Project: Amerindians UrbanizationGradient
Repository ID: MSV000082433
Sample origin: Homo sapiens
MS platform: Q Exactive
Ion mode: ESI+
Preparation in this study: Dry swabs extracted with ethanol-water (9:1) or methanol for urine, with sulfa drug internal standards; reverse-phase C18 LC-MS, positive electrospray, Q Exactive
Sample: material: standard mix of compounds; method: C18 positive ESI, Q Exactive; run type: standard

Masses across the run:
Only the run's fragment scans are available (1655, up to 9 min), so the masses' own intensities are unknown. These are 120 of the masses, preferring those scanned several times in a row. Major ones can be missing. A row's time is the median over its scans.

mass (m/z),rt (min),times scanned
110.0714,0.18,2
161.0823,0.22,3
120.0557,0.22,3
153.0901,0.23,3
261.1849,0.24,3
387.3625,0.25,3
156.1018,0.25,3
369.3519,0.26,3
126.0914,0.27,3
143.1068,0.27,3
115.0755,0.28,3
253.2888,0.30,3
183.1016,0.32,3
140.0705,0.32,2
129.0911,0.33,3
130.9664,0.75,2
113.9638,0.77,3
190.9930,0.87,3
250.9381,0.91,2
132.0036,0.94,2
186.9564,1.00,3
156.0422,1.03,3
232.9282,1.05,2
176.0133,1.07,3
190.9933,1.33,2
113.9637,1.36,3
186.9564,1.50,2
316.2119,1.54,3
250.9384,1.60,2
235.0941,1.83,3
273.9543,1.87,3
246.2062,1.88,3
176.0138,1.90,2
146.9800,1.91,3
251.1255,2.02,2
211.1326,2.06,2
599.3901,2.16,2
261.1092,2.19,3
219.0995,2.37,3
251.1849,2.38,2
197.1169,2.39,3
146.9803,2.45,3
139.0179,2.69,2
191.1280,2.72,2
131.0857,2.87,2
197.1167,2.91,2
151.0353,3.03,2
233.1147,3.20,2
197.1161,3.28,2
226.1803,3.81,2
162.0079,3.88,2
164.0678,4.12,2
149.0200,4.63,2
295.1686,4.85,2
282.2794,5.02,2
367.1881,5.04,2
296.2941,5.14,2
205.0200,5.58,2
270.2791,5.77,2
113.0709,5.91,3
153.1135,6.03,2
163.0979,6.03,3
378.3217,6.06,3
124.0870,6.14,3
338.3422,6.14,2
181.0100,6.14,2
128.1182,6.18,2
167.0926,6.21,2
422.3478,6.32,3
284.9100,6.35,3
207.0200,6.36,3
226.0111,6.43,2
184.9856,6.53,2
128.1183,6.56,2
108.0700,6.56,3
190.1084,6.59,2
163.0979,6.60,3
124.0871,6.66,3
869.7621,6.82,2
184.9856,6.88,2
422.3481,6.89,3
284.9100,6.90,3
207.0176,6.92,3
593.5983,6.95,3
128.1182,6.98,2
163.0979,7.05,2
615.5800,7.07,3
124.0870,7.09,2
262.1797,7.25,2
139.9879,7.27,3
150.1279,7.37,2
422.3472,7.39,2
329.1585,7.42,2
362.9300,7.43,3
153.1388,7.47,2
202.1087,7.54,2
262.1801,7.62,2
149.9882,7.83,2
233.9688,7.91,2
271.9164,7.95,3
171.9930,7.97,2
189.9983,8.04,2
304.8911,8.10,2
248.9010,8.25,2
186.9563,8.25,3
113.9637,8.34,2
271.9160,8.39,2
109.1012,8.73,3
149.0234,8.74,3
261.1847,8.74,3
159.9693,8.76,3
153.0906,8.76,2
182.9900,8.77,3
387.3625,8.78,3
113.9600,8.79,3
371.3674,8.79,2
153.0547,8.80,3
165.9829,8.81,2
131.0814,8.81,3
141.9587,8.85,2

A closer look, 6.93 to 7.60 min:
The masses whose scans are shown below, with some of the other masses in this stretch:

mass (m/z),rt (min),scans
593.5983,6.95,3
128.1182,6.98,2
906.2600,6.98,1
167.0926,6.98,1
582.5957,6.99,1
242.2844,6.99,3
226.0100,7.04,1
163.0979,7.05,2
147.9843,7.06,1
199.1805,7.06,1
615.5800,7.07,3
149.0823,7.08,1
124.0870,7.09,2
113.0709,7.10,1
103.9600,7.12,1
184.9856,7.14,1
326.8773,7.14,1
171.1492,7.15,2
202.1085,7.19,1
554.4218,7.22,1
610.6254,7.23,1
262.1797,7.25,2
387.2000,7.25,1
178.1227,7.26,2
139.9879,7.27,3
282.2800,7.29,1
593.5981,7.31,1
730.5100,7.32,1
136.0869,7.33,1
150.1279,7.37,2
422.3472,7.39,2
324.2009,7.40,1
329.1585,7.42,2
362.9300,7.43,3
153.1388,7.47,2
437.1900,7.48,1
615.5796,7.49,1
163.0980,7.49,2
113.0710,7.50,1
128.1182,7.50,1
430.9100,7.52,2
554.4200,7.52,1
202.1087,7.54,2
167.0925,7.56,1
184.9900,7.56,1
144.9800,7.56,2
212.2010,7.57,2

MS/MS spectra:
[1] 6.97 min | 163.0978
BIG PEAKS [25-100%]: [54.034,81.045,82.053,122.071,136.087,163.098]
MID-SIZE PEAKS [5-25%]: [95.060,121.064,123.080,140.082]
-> The ion is C8H11N4+.

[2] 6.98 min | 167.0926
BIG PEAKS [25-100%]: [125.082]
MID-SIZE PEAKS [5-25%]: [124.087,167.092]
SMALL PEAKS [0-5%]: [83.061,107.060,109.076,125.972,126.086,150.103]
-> C7H11N4O+; most likely C7H10N4O as [M+H]+. No structure assigned. Class: Organonitrogen compounds.
Ranked candidates for C7H10N4O [M+H]+:
CC(=O)Nc1nc(C)nc(C)n1 (in silico) 0.06
CC(=O)Nc1nnc(C)c(C)n1 (in silico) 0.05
N-[6-(methylamino)pyrimidin-4-yl]acetamide, CNc1cc(NC(C)=O)ncn1 0.04
none of these 0.85

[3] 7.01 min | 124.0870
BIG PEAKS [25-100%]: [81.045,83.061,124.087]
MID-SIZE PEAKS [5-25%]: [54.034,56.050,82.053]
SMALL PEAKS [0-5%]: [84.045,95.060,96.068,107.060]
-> The ion is C6H10N3+.

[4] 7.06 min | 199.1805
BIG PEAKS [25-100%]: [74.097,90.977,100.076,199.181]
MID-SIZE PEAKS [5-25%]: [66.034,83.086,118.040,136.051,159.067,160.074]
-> C11H23N2O+; most likely C11H22N2O as [M+H]+. No structure assigned. Class: Organic carbonic acids and derivatives.
Ranked candidates for C11H22N2O [M+H]+:
3-cyclohexyl-1,1-diethylurea, CCN(CC)C(=O)NC1CCCCC1 0.42
3-(cyclopentylmethyl)-1,1-diethylurea, CCN(CC)C(=O)NCC1CCCC1 0.05
none of these 0.53

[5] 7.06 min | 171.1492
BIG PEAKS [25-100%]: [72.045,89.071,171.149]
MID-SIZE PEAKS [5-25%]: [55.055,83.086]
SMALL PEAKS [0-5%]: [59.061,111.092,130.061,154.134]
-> C9H19N2O+; most likely C9H18N2O as [M+H]+. No structure assigned.
Ranked candidates for C9H18N2O [M+H]+:
3-Cyclohexyl-1,1-dimethylurea, CN(C)C(=O)NC1CCCCC1 0.28
none of these 0.72

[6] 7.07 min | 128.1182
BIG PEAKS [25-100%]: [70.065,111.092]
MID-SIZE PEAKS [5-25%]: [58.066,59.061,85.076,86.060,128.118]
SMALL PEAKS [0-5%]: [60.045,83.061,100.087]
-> The ion is C6H14N3+.
Ranked candidates for C6H13N3 [M+H]+:
2-(2-methyl-4,5-dihydroimidazol-1-yl)ethanamine, CC1=NCCN1CCN 0.10
none of these 0.90

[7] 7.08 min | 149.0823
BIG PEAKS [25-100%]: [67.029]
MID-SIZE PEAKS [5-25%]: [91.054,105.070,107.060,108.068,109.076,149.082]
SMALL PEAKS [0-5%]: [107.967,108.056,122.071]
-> The ion is C7H9N4+.

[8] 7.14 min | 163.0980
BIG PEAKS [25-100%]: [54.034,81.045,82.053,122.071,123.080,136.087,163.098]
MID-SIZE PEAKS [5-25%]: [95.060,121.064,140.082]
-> The ion is C8H11N4+.

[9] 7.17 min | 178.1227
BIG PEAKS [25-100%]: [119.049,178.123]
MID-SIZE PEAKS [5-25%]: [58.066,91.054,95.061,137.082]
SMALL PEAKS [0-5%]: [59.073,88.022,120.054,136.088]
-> The ion is C11H16NO+.
Ranked candidates for C11H16NO [M]+:
trimethyl(phenacyl)azanium, C[N+](C)(C)CC(=O)c1ccccc1 0.45
(4-formylphenyl)methyl-trimethylazanium, C[N+](C)(C)Cc1ccc(C=O)cc1 0.07
trimethyl-(2-oxo-1-phenylethyl)azanium, C[N+](C)(C)C(C=O)c1ccccc1 0.04
none of these 0.44

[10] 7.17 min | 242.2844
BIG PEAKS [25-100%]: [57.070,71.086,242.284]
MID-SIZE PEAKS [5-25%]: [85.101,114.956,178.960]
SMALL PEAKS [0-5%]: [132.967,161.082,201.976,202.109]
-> The ion is C16H36N+. Class: Organonitrogen compounds.

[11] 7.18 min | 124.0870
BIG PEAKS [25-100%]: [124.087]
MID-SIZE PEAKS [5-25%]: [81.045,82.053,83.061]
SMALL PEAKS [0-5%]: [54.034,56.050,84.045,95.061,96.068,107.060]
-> The ion is C6H10N3+.

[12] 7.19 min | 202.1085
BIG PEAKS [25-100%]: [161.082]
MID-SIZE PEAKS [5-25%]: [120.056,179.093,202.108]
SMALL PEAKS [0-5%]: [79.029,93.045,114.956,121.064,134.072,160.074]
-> The ion is C10H12N5+.

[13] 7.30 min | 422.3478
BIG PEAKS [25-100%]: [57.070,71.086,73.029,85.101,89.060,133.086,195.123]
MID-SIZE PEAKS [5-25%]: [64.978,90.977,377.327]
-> C22H48NO6+; most likely C22H44O6 as [M+NH4]+. No structure assigned. Class: Carboxylic acids and derivatives.
Ranked candidates for C22H44O6 [M+NH4]+:
CCCCCCCCCCCCCOCCOCCOCCOCCOC=O (in silico) 0.20
none of these 0.80

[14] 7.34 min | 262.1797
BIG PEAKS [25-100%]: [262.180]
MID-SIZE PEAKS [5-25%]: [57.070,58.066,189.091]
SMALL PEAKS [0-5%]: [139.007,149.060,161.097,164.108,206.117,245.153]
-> The ion is C16H24NO2+.

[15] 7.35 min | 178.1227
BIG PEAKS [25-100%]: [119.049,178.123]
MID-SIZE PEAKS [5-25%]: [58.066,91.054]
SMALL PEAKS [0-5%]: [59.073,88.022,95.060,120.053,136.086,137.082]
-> The ion is C11H16NO+. Class: Benzene and substituted derivatives.
Ranked candidates for C11H16NO [M]+:
(3-formylphenyl)methyl-trimethylazanium, C[N+](C)(C)Cc1cccc(C=O)c1 0.18
(2-formylphenyl)methyl-trimethylazanium, C[N+](C)(C)Cc1ccccc1C=O 0.18
trimethyl(phenacyl)azanium, C[N+](C)(C)CC(=O)c1ccccc1 0.16
(4-formylphenyl)methyl-trimethylazanium, C[N+](C)(C)Cc1ccc(C=O)cc1 0.04
none of these 0.44

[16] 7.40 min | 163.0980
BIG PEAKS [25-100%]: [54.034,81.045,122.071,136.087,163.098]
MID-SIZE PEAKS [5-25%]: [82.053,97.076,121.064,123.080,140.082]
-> The ion is C8H11N4+.

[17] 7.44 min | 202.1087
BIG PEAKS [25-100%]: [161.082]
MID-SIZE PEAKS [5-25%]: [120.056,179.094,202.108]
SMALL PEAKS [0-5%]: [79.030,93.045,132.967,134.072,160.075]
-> The ion is C10H12N5+.

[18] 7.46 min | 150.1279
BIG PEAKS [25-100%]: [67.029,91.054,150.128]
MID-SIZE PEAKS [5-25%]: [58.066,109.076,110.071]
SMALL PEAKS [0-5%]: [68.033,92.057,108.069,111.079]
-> The ion is C10H16N+. Class: Benzene and substituted derivatives.

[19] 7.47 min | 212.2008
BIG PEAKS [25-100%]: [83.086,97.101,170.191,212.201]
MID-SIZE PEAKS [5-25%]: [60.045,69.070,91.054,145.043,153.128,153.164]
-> The ion is C13H26NO+.

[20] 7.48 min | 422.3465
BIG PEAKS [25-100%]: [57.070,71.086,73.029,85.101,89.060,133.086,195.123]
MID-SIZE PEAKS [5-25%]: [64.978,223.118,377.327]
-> C22H48NO6+; most likely C22H44O6 as [M+NH4]+. No structure assigned. Class: Carboxylic acids and derivatives.
Ranked candidates for C22H44O6 [M+NH4]+:
CCCCCCCCCCCCCOCCOCCOCCOCCOC=O (in silico) 0.20
none of these 0.80

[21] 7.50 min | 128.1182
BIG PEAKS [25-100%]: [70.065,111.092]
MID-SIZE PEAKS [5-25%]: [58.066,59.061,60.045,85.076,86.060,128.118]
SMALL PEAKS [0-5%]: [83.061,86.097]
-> The ion is C6H14N3+.
Ranked candidates for C6H13N3 [M+H]+:
2-(2-methyl-4,5-dihydroimidazol-1-yl)ethanamine, CC1=NCCN1CCN 0.10
none of these 0.90

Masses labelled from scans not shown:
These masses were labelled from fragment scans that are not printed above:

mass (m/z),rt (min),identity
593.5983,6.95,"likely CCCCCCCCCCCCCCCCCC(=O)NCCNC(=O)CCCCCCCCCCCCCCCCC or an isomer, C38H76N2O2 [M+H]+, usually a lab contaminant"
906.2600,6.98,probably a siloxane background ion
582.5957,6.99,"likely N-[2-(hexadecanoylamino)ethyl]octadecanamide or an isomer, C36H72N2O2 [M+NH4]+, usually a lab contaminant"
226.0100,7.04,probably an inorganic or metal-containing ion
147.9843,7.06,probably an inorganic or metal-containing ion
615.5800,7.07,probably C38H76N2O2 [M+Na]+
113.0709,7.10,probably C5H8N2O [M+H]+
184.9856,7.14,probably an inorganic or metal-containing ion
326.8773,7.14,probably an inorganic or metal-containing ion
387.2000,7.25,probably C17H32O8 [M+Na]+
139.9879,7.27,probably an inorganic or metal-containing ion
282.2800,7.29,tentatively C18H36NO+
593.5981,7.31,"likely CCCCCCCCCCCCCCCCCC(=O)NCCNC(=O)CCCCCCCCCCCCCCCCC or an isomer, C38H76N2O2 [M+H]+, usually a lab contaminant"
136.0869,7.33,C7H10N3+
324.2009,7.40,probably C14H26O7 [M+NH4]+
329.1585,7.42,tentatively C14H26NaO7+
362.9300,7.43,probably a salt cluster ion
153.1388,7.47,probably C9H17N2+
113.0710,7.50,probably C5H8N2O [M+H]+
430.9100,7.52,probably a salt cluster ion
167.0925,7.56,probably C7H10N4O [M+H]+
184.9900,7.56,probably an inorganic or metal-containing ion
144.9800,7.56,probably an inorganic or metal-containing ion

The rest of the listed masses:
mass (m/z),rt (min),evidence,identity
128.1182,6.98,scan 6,C6H14N3+
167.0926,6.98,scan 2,probably C7H10N4O [M+H]+
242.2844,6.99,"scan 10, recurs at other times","C16H36N+ (perhaps background, or a peak's tail)"
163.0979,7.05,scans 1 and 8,C8H11N4+
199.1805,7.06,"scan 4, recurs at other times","probably C11H22N2O [M+H]+ (perhaps background, or a peak's tail)"
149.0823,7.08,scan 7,C7H9N4+
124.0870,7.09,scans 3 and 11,C6H10N3+
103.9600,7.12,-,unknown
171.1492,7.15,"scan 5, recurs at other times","probably C9H18N2O [M+H]+ (perhaps background, or a peak's tail)"
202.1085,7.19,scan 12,C10H12N5+
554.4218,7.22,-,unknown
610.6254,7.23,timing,"probably [M+NH4]+ of the molecule that gives 593.5981 (C38H76N2O2), usually a lab contaminant"
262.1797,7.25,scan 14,C16H24NO2+
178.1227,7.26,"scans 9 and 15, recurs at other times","C11H16NO+ (perhaps background, or a peak's tail)"
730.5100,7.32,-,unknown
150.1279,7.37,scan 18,C10H16N+
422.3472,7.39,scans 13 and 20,probably C22H44O6 [M+NH4]+
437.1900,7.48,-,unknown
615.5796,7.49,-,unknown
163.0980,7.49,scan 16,C8H11N4+
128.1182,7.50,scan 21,C6H14N3+
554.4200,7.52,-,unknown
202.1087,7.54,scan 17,C10H12N5+
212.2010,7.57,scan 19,C13H26NO+

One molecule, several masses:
- At 7.31 min, 2 masses probably come from one molecule, likely CCCCCCCCCCCCCCCCCC(=O)NCCNC(=O)CCCCCCCCCCCCCCCCC or an isomer (C38H76N2O2), usually a lab contaminant: 593.5981 [M+H]+ and 610.6254 [M+NH4]+.